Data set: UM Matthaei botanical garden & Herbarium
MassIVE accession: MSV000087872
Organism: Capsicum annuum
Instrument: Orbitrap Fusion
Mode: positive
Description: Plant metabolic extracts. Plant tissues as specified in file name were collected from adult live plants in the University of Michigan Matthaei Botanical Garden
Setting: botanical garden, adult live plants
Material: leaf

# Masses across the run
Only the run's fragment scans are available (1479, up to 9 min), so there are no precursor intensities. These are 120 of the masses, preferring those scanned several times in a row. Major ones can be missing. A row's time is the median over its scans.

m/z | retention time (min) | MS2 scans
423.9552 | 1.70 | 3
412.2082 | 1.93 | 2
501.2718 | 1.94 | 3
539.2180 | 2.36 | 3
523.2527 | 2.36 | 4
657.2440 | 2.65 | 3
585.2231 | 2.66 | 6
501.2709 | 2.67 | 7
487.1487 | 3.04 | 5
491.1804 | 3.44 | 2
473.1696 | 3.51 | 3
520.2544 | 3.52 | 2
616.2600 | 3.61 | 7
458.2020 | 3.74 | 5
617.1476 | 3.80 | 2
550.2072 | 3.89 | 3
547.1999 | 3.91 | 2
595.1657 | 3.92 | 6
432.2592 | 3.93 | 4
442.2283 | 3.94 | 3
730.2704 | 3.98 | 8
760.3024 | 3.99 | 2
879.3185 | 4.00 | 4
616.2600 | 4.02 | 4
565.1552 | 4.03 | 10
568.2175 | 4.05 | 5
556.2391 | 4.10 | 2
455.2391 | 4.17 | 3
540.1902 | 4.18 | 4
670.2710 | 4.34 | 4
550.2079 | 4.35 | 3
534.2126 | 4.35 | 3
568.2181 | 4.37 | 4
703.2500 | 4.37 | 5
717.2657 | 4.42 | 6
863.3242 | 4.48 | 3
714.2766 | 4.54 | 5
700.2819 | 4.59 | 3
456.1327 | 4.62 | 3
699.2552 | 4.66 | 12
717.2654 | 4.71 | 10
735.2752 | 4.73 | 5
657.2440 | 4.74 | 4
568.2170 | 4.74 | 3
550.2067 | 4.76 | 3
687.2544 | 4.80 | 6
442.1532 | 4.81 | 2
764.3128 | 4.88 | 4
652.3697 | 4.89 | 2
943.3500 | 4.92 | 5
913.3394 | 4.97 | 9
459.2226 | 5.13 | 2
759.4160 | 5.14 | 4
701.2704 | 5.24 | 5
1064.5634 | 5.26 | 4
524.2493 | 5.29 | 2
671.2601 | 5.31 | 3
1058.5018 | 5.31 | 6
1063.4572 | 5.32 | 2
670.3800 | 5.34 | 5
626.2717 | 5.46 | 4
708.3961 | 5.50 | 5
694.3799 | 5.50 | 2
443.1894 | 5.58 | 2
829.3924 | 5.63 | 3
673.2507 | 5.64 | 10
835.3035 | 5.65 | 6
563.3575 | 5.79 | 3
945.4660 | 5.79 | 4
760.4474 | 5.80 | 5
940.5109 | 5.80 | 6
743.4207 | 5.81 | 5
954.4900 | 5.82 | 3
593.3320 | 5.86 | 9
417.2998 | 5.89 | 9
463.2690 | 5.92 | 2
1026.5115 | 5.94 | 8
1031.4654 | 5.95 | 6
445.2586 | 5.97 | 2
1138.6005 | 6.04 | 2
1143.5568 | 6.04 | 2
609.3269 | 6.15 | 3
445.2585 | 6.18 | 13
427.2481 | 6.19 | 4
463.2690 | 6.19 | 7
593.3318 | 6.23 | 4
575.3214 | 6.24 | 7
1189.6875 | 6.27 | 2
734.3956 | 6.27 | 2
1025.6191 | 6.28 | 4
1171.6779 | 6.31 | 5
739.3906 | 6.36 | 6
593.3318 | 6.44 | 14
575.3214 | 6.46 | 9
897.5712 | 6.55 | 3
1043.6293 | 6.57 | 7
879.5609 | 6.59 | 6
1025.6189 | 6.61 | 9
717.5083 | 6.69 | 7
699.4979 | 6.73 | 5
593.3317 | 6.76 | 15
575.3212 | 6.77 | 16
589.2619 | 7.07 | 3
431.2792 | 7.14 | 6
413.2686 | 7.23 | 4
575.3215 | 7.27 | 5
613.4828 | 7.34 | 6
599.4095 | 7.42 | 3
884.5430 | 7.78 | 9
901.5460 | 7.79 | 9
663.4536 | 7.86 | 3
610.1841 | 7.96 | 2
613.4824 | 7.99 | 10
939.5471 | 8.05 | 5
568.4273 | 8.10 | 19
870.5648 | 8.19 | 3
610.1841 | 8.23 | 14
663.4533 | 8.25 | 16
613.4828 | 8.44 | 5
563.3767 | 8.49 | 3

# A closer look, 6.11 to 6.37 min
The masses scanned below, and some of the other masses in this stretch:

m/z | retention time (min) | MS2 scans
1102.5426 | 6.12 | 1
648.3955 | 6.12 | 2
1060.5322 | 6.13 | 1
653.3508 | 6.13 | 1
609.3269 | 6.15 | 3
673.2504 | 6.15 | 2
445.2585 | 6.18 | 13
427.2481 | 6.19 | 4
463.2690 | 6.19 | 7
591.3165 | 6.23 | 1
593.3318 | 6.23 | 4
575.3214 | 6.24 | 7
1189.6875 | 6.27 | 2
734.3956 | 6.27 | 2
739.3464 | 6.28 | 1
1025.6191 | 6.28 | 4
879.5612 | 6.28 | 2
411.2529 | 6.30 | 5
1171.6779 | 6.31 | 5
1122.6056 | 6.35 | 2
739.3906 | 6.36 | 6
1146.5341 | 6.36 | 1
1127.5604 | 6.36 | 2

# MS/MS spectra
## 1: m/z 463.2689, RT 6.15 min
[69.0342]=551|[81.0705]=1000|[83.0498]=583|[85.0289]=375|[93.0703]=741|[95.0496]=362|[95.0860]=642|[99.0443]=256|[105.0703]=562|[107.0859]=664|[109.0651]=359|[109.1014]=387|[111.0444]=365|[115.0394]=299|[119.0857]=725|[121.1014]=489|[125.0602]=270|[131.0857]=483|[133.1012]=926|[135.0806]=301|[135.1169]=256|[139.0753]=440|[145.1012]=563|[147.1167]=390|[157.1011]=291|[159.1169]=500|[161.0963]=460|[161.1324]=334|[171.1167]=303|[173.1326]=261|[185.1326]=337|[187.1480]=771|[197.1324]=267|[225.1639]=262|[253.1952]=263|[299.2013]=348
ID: Composition C26H39O7+; not identified further.
Peak formulas, by exact mass: 69.0342 = C4H5O+; 81.0705 = C6H9+; 83.0498 = C5H7O+; 85.0289 = C4H5O2+; 93.0703 = C7H9+; 95.0496 = C6H7O+; 95.0860 = C7H11+; 99.0443 = C5H7O2+; 105.0703 = C8H9+; 107.0859 = C8H11+; 109.0651 = C7H9O+; 109.1014 = C8H13+; 111.0444 = C6H7O2+; 115.0394 = C5H7O3+; 119.0857 = C9H11+; 121.1014 = C9H13+; 125.0602 = C7H9O2+; 131.0857 = C10H11+; 133.1012 = C10H13+; 135.0806 = C9H11O+; 135.1169 = C10H15+; 139.0753 = C8H11O2+; 145.1012 = C11H13+; 147.1167 = C11H15+; 157.1011 = C12H13+; 159.1169 = C12H15+; 161.0963 = C11H13O+; 161.1324 = C12H17+; 171.1167 = C13H15+; 173.1326 = C13H17+; 185.1326 = C14H17+; 187.1480 = C14H19+; 197.1324 = C15H17+; 225.1639 = C17H21+; 253.1952 = C19H25+; 299.2013 = C20H27O2+

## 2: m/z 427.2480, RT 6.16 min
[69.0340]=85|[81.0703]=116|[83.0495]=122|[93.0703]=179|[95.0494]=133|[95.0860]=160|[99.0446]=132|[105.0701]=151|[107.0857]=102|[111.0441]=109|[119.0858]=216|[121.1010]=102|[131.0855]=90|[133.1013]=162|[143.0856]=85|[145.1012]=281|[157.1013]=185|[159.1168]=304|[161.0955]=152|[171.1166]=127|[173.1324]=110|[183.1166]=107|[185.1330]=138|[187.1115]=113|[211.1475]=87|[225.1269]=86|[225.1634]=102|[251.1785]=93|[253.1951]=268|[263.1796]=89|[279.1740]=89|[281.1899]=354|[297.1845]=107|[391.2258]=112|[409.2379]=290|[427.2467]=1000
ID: Composition C26H35O5+; not identified further.
Peak formulas, by exact mass: 69.0340 = C4H5O+; 81.0703 = C6H9+; 83.0495 = C5H7O+; 93.0703 = C7H9+; 95.0494 = C6H7O+; 95.0860 = C7H11+; 99.0446 = C5H7O2+; 105.0701 = C8H9+; 107.0857 = C8H11+; 111.0441 = C6H7O2+; 119.0858 = C9H11+; 121.1010 = C9H13+; 131.0855 = C10H11+; 133.1013 = C10H13+; 143.0856 = C11H11+; 145.1012 = C11H13+; 157.1013 = C12H13+; 159.1168 = C12H15+; 161.0955 = C11H13O+; 171.1166 = C13H15+; 173.1324 = C13H17+; 183.1166 = C14H15+; 185.1330 = C14H17+; 187.1115 = C13H15O+; 211.1475 = C16H19+; 225.1269 = C16H17O+; 225.1634 = C17H21+; 253.1951 = C19H25+; 263.1796 = C20H23+; 279.1740 = C20H23O+; 281.1899 = C20H25O+; 297.1845 = C20H25O2+; 409.2379 = C26H33O4+; 427.2467 = precursor

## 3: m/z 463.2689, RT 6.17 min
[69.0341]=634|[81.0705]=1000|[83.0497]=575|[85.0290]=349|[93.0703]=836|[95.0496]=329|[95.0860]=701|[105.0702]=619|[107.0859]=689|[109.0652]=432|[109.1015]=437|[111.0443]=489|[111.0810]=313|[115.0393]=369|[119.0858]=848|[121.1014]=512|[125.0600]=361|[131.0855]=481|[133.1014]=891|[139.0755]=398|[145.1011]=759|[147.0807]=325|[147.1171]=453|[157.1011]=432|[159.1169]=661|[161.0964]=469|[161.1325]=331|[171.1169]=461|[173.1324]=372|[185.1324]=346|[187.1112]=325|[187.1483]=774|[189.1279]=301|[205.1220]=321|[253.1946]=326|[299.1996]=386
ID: Composition C26H39O7+; not identified further.
Peak formulas, by exact mass: 69.0341 = C4H5O+; 81.0705 = C6H9+; 83.0497 = C5H7O+; 85.0290 = C4H5O2+; 93.0703 = C7H9+; 95.0496 = C6H7O+; 95.0860 = C7H11+; 105.0702 = C8H9+; 107.0859 = C8H11+; 109.0652 = C7H9O+; 109.1015 = C8H13+; 111.0443 = C6H7O2+; 111.0810 = C7H11O+; 115.0393 = C5H7O3+; 119.0858 = C9H11+; 121.1014 = C9H13+; 125.0600 = C7H9O2+; 131.0855 = C10H11+; 133.1014 = C10H13+; 139.0755 = C8H11O2+; 145.1011 = C11H13+; 147.0807 = C10H11O+; 147.1171 = C11H15+; 157.1011 = C12H13+; 159.1169 = C12H15+; 161.0964 = C11H13O+; 161.1325 = C12H17+; 171.1169 = C13H15+; 173.1324 = C13H17+; 185.1324 = C14H17+; 187.1112 = C13H15O+; 187.1483 = C14H19+; 189.1279 = C13H17O+; 205.1220 = C13H17O2+; 253.1946 = C19H25+

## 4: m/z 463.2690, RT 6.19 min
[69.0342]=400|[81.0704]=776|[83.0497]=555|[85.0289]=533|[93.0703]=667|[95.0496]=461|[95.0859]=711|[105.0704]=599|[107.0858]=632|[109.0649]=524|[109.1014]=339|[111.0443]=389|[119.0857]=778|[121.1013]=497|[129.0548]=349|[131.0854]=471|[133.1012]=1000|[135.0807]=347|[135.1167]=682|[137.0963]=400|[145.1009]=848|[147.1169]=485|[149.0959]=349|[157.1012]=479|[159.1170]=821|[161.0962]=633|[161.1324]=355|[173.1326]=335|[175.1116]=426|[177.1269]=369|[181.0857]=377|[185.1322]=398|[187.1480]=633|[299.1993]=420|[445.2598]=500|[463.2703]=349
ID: Composition C26H39O7+; not identified further.
Peak formulas, by exact mass: 69.0342 = C4H5O+; 81.0704 = C6H9+; 83.0497 = C5H7O+; 85.0289 = C4H5O2+; 93.0703 = C7H9+; 95.0496 = C6H7O+; 95.0859 = C7H11+; 105.0704 = C8H9+; 107.0858 = C8H11+; 109.0649 = C7H9O+; 109.1014 = C8H13+; 111.0443 = C6H7O2+; 119.0857 = C9H11+; 121.1013 = C9H13+; 129.0548 = C6H9O3+; 131.0854 = C10H11+; 133.1012 = C10H13+; 135.0807 = C9H11O+; 135.1167 = C10H15+; 137.0963 = C9H13O+; 145.1009 = C11H13+; 147.1169 = C11H15+; 149.0959 = C10H13O+; 157.1012 = C12H13+; 159.1170 = C12H15+; 161.0962 = C11H13O+; 161.1324 = C12H17+; 173.1326 = C13H17+; 175.1116 = C12H15O+; 177.1269 = C12H17O+; 181.0857 = C10H13O3+; 185.1322 = C14H17+; 187.1480 = C14H19+; 445.2598 = C26H37O6+; 463.2703 = precursor

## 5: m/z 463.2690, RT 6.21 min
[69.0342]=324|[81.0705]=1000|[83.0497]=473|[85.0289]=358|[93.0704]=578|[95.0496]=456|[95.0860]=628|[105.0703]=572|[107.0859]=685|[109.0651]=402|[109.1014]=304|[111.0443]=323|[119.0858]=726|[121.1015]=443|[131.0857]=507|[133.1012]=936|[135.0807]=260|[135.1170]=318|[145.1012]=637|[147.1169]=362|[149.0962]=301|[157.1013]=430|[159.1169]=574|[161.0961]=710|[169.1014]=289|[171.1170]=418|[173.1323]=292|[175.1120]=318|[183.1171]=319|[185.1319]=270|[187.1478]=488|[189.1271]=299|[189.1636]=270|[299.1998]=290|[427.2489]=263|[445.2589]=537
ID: Composition C26H39O7+; not identified further.
Peak formulas, by exact mass: 69.0342 = C4H5O+; 81.0705 = C6H9+; 83.0497 = C5H7O+; 85.0289 = C4H5O2+; 93.0704 = C7H9+; 95.0496 = C6H7O+; 95.0860 = C7H11+; 105.0703 = C8H9+; 107.0859 = C8H11+; 109.0651 = C7H9O+; 109.1014 = C8H13+; 111.0443 = C6H7O2+; 119.0858 = C9H11+; 121.1015 = C9H13+; 131.0857 = C10H11+; 133.1012 = C10H13+; 135.0807 = C9H11O+; 135.1170 = C10H15+; 145.1012 = C11H13+; 147.1169 = C11H15+; 149.0962 = C10H13O+; 157.1013 = C12H13+; 159.1169 = C12H15+; 161.0961 = C11H13O+; 169.1014 = C13H13+; 171.1170 = C13H15+; 173.1323 = C13H17+; 175.1120 = C12H15O+; 183.1171 = C14H15+; 185.1319 = C14H17+; 187.1478 = C14H19+; 189.1271 = C13H17O+; 189.1636 = C14H21+; 299.1998 = C20H27O2+; 427.2489 = C26H35O5+; 445.2589 = C26H37O6+

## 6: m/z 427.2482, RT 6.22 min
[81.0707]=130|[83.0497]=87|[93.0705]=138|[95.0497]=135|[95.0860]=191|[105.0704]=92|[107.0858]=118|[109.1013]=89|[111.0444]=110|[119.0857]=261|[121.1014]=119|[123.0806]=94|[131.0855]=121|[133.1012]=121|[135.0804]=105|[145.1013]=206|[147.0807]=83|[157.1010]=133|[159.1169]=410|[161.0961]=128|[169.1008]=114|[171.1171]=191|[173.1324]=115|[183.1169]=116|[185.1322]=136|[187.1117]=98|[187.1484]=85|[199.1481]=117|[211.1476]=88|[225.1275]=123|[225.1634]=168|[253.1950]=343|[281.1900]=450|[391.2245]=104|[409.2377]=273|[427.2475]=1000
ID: Composition C26H35O5+; not identified further.
Peak formulas, by exact mass: 81.0707 = C6H9+; 83.0497 = C5H7O+; 93.0705 = C7H9+; 95.0497 = C6H7O+; 95.0860 = C7H11+; 105.0704 = C8H9+; 107.0858 = C8H11+; 109.1013 = C8H13+; 111.0444 = C6H7O2+; 119.0857 = C9H11+; 121.1014 = C9H13+; 123.0806 = C8H11O+; 131.0855 = C10H11+; 133.1012 = C10H13+; 135.0804 = C9H11O+; 145.1013 = C11H13+; 147.0807 = C10H11O+; 157.1010 = C12H13+; 159.1169 = C12H15+; 161.0961 = C11H13O+; 169.1008 = C13H13+; 171.1171 = C13H15+; 173.1324 = C13H17+; 183.1169 = C14H15+; 185.1322 = C14H17+; 187.1117 = C13H15O+; 187.1484 = C14H19+; 199.1481 = C15H19+; 211.1476 = C16H19+; 225.1275 = C16H17O+; 225.1634 = C17H21+; 253.1950 = C19H25+; 281.1900 = C20H25O+; 409.2377 = C26H33O4+; 427.2475 = precursor

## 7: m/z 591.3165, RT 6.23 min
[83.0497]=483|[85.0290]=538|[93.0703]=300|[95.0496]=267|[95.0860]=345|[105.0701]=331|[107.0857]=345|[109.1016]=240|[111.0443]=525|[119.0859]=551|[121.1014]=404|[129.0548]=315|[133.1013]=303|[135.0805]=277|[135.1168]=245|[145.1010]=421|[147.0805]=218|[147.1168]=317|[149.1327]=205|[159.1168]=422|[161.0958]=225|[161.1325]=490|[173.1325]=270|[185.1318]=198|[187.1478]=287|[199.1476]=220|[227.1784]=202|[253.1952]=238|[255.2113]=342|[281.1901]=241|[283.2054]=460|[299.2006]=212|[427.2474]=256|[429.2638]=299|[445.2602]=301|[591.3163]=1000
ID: Composition C32H47O10+; not identified further.
Peak formulas, by exact mass: 83.0497 = C5H7O+; 85.0290 = C4H5O2+; 93.0703 = C7H9+; 95.0496 = C6H7O+; 95.0860 = C7H11+; 105.0701 = C8H9+; 107.0857 = C8H11+; 109.1016 = C8H13+; 111.0443 = C6H7O2+; 119.0859 = C9H11+; 121.1014 = C9H13+; 129.0548 = C6H9O3+; 133.1013 = C10H13+; 135.0805 = C9H11O+; 135.1168 = C10H15+; 145.1010 = C11H13+; 147.0805 = C10H11O+; 147.1168 = C11H15+; 149.1327 = C11H17+; 159.1168 = C12H15+; 161.0958 = C11H13O+; 161.1325 = C12H17+; 173.1325 = C13H17+; 185.1318 = C14H17+; 187.1478 = C14H19+; 199.1476 = C15H19+; 253.1952 = C19H25+; 255.2113 = C19H27+; 281.1901 = C20H25O+; 283.2054 = C20H27O+; 299.2006 = C20H27O2+; 427.2474 = C26H35O5+; 429.2638 = C26H37O5+; 591.3163 = precursor

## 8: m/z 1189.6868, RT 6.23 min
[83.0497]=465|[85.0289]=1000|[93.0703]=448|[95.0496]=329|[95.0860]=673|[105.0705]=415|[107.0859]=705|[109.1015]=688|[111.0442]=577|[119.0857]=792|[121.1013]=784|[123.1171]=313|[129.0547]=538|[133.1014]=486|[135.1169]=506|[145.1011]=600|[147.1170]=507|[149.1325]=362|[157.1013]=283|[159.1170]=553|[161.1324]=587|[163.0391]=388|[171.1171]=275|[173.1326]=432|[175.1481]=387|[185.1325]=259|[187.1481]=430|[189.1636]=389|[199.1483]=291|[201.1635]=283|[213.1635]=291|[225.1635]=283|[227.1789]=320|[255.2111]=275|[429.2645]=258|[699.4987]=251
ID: By mass alone: 173.1326 C13H17+, 171.1171 C13H15+, 161.1324 C12H17+, 159.1170 C12H15+, 157.1013 C12H13+, 149.1325 C11H17+, 147.1170 C11H15+, 145.1011 C11H13+, 135.1169 C10H15+, 133.1014 C10H13+, 129.0547 C6H9O3+, 123.1171 C9H15+, 121.1013 C9H13+, 119.0857 C9H11+, 111.0442 C6H7O2+, 109.1015 C8H13+, 107.0859 C8H11+, 95.0860 C7H11+, 95.0496 C6H7O+, 93.0703 C7H9+.

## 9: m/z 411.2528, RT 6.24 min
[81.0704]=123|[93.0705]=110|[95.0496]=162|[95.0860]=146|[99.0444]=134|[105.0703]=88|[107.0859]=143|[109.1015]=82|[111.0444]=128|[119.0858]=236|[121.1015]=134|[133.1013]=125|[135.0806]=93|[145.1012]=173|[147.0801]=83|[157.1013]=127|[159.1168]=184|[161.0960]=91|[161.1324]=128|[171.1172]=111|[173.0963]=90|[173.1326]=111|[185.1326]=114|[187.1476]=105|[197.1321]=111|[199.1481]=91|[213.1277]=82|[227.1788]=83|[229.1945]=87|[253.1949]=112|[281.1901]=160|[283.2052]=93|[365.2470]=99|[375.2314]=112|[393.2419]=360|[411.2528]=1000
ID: Composition C26H35O4+; not identified further.
Peak formulas, by exact mass: 81.0704 = C6H9+; 93.0705 = C7H9+; 95.0496 = C6H7O+; 95.0860 = C7H11+; 99.0444 = C5H7O2+; 105.0703 = C8H9+; 107.0859 = C8H11+; 109.1015 = C8H13+; 111.0444 = C6H7O2+; 119.0858 = C9H11+; 121.1015 = C9H13+; 133.1013 = C10H13+; 135.0806 = C9H11O+; 145.1012 = C11H13+; 147.0801 = C10H11O+; 157.1013 = C12H13+; 159.1168 = C12H15+; 161.0960 = C11H13O+; 161.1324 = C12H17+; 171.1172 = C13H15+; 173.0963 = C12H13O+; 173.1326 = C13H17+; 185.1326 = C14H17+; 187.1476 = C14H19+; 197.1321 = C15H17+; 199.1481 = C15H19+; 213.1277 = C15H17O+; 227.1788 = C17H23+; 229.1945 = C17H25+; 253.1949 = C19H25+; 281.1901 = C20H25O+; 283.2052 = C20H27O+; 365.2470 = C25H33O2+; 375.2314 = C26H31O2+; 393.2419 = C26H33O3+; 411.2528 = precursor

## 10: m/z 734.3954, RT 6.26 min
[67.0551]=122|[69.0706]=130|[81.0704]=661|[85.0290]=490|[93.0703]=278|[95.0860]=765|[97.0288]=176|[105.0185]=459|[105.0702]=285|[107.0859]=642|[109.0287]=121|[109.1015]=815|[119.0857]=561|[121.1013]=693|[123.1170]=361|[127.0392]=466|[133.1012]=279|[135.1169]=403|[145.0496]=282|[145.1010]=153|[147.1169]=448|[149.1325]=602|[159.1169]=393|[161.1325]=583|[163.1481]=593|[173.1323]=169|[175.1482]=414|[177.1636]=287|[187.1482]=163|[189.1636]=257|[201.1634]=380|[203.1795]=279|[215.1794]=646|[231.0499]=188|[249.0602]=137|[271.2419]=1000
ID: [M+NH4]+ of C35H56O15; a weak lead is Lyciumoside IX, C=CC(C)(CCC=C(C)CCC=C(C)CCC=C(C)COC1OC(CO)C(O)C(O)C1O)OC1OC(COC(=O)CC(=O)O)C(O)C(O)C1O or something close to it.
Peak formulas, by exact mass: 67.0551 = C5H7+; 69.0706 = C5H9+; 81.0704 = C6H9+; 85.0290 = C4H5O2+; 93.0703 = C7H9+; 95.0860 = C7H11+; 97.0288 = C5H5O2+; 105.0185 = C3H5O4+; 105.0702 = C8H9+; 107.0859 = C8H11+; 109.0287 = C6H5O2+; 109.1015 = C8H13+; 119.0857 = C9H11+; 121.1013 = C9H13+; 123.1170 = C9H15+; 127.0392 = C6H7O3+; 133.1012 = C10H13+; 135.1169 = C10H15+; 145.0496 = C6H9O4+; 145.1010 = C11H13+; 147.1169 = C11H15+; 149.1325 = C11H17+; 159.1169 = C12H15+; 161.1325 = C12H17+; 163.1481 = C12H19+; 173.1323 = C13H17+; 175.1482 = C13H19+; 177.1636 = C13H21+; 187.1482 = C14H19+; 189.1636 = C14H21+; 201.1634 = C15H21+; 203.1795 = C15H23+; 215.1794 = C16H23+; 231.0499 = C9H11O7+; 249.0602 = C9H13O8+; 271.2419 = C20H31+
Candidates for C35H56O15 [M+NH4]+, with the chance of each: Lyciumoside IX, C=CC(C)(CCC=C(C)CCC=C(C)CCC=C(C)COC1OC(CO)C(O)C(O)C1O)OC1OC(COC(=O)CC(=O)O)C(O)C(O)C1O 11%; not listed 89%

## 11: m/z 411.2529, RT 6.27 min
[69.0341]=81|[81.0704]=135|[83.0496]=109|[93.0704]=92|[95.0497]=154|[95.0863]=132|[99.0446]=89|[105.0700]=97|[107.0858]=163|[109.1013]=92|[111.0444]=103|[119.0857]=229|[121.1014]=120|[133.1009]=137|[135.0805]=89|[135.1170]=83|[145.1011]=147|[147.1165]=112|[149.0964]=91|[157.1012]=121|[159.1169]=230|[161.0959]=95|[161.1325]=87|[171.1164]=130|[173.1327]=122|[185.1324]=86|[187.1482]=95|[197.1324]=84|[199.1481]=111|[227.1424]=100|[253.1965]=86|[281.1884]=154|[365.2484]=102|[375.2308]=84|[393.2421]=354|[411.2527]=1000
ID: Composition C26H35O4+; not identified further.
Peak formulas, by exact mass: 69.0341 = C4H5O+; 81.0704 = C6H9+; 83.0496 = C5H7O+; 93.0704 = C7H9+; 95.0497 = C6H7O+; 95.0863 = C7H11+; 99.0446 = C5H7O2+; 105.0700 = C8H9+; 107.0858 = C8H11+; 109.1013 = C8H13+; 111.0444 = C6H7O2+; 119.0857 = C9H11+; 121.1014 = C9H13+; 133.1009 = C10H13+; 135.0805 = C9H11O+; 135.1170 = C10H15+; 145.1011 = C11H13+; 147.1165 = C11H15+; 149.0964 = C10H13O+; 157.1012 = C12H13+; 159.1169 = C12H15+; 161.0959 = C11H13O+; 161.1325 = C12H17+; 171.1164 = C13H15+; 173.1327 = C13H17+; 185.1324 = C14H17+; 187.1482 = C14H19+; 197.1324 = C15H17+; 199.1481 = C15H19+; 227.1424 = C16H19O+; 365.2484 = C25H33O2+; 393.2421 = C26H33O3+; 411.2527 = precursor

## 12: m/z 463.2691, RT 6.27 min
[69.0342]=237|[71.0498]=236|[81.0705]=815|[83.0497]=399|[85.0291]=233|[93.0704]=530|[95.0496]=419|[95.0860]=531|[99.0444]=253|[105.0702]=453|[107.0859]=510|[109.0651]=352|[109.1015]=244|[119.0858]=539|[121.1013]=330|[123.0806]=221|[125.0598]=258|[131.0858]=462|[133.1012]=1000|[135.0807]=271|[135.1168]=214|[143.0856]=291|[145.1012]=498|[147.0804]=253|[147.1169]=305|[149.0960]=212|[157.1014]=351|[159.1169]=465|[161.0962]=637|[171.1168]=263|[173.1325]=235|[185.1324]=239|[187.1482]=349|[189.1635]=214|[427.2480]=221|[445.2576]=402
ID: Composition C26H39O7+; not identified further.
Peak formulas, by exact mass: 69.0342 = C4H5O+; 71.0498 = C4H7O+; 81.0705 = C6H9+; 83.0497 = C5H7O+; 85.0291 = C4H5O2+; 93.0704 = C7H9+; 95.0496 = C6H7O+; 95.0860 = C7H11+; 99.0444 = C5H7O2+; 105.0702 = C8H9+; 107.0859 = C8H11+; 109.0651 = C7H9O+; 109.1015 = C8H13+; 119.0858 = C9H11+; 121.1013 = C9H13+; 123.0806 = C8H11O+; 125.0598 = C7H9O2+; 131.0858 = C10H11+; 133.1012 = C10H13+; 135.0807 = C9H11O+; 135.1168 = C10H15+; 143.0856 = C11H11+; 145.1012 = C11H13+; 147.0804 = C10H11O+; 147.1169 = C11H15+; 149.0960 = C10H13O+; 157.1014 = C12H13+; 159.1169 = C12H15+; 161.0962 = C11H13O+; 171.1168 = C13H15+; 173.1325 = C13H17+; 185.1324 = C14H17+; 187.1482 = C14H19+; 189.1635 = C14H21+; 427.2480 = C26H35O5+; 445.2576 = C26H37O6+

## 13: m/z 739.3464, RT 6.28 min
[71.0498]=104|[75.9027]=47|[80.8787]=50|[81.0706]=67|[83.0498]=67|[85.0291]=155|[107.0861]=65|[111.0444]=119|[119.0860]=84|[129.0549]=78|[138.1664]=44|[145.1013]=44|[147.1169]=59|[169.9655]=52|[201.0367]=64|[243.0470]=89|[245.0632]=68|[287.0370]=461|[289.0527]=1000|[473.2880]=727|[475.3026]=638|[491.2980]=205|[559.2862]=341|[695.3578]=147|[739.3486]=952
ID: Precursor loses CO2 to 695.3578. By mass alone: 147.1169 C11H15+, 129.0549 C6H9O3+, 119.0860 C9H11+, 111.0444 C6H7O2+.

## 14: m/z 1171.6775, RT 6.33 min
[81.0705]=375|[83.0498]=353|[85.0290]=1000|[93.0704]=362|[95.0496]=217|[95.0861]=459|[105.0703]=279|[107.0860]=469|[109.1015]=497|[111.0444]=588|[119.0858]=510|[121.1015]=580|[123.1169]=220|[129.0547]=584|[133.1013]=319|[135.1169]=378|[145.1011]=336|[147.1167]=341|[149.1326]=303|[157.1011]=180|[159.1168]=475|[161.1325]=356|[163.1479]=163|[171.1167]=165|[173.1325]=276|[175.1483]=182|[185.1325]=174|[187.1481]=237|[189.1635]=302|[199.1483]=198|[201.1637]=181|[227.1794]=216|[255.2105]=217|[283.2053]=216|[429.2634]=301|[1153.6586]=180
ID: By mass alone: 173.1325 C13H17+, 171.1167 C13H15+, 163.1479 C12H19+, 161.1325 C12H17+, 159.1168 C12H15+, 157.1011 C12H13+, 149.1326 C11H17+, 147.1167 C11H15+, 145.1011 C11H13+, 135.1169 C10H15+, 133.1013 C10H13+, 129.0547 C6H9O3+, 123.1169 C9H15+, 121.1015 C9H13+, 119.0858 C9H11+, 111.0444 C6H7O2+, 109.1015 C8H13+, 107.0860 C8H11+, 105.0703 C8H9+, 95.0861 C7H11+, 95.0496 C6H7O+, 93.0704 C7H9+.

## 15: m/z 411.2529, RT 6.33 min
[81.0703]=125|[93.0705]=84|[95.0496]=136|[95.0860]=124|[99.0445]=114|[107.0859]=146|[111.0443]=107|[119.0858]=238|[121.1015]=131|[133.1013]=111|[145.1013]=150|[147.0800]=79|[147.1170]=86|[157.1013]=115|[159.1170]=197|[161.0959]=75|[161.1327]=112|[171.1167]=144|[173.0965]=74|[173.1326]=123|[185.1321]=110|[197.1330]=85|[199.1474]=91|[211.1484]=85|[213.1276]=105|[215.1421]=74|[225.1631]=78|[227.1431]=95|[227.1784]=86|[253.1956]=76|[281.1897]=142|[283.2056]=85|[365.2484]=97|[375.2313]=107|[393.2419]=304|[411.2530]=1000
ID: Composition C26H35O4+; not identified further.
Peak formulas, by exact mass: 81.0703 = C6H9+; 93.0705 = C7H9+; 95.0496 = C6H7O+; 95.0860 = C7H11+; 99.0445 = C5H7O2+; 107.0859 = C8H11+; 111.0443 = C6H7O2+; 119.0858 = C9H11+; 121.1015 = C9H13+; 133.1013 = C10H13+; 145.1013 = C11H13+; 147.0800 = C10H11O+; 147.1170 = C11H15+; 157.1013 = C12H13+; 159.1170 = C12H15+; 161.0959 = C11H13O+; 161.1327 = C12H17+; 171.1167 = C13H15+; 173.0965 = C12H13O+; 173.1326 = C13H17+; 185.1321 = C14H17+; 197.1330 = C15H17+; 199.1474 = C15H19+; 211.1484 = C16H19+; 213.1276 = C15H17O+; 225.1631 = C17H21+; 227.1431 = C16H19O+; 253.1956 = C19H25+; 281.1897 = C20H25O+; 283.2056 = C20H27O+; 365.2484 = C25H33O2+; 375.2313 = C26H31O2+; 393.2419 = C26H33O3+; 411.2530 = precursor

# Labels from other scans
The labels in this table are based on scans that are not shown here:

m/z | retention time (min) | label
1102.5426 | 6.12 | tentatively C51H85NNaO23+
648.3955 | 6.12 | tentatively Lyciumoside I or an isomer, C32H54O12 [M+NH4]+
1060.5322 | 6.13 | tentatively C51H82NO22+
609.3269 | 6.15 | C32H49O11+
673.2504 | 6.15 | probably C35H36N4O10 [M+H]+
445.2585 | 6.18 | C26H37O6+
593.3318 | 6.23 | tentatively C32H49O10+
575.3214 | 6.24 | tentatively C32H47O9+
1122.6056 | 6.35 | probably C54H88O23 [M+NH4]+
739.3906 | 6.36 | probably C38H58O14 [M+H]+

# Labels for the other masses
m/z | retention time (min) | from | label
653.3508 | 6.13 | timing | probably [M+Na]+ of the molecule that gives 648.3955 (tentatively Lyciumoside I or an isomer)
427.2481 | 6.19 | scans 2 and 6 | C26H35O5+
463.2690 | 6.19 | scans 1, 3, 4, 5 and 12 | C26H39O7+
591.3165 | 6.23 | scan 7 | C32H47O10+
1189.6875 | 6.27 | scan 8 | unknown
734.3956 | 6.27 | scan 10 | tentatively Lyciumoside IX or an isomer, C35H56O15 [M+NH4]+
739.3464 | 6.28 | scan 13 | unknown
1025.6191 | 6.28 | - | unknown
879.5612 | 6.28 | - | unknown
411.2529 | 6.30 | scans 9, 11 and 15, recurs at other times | C26H35O4+ (perhaps background, or a peak's tail)
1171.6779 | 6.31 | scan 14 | unknown
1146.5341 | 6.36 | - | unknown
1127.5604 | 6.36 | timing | probably [M+Na]+ of the molecule that gives 1122.6056 (C54H88O23)

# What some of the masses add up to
- At 6.12 min, 2 masses probably come from one molecule, tentatively Lyciumoside I or an isomer (C32H54O12): 648.3955 [M+NH4]+ and 653.3508 [M+Na]+.
- At 6.35 min, 2 masses probably come from one molecule, C54H88O23: 1122.6056 [M+NH4]+ and 1127.5604 [M+Na]+.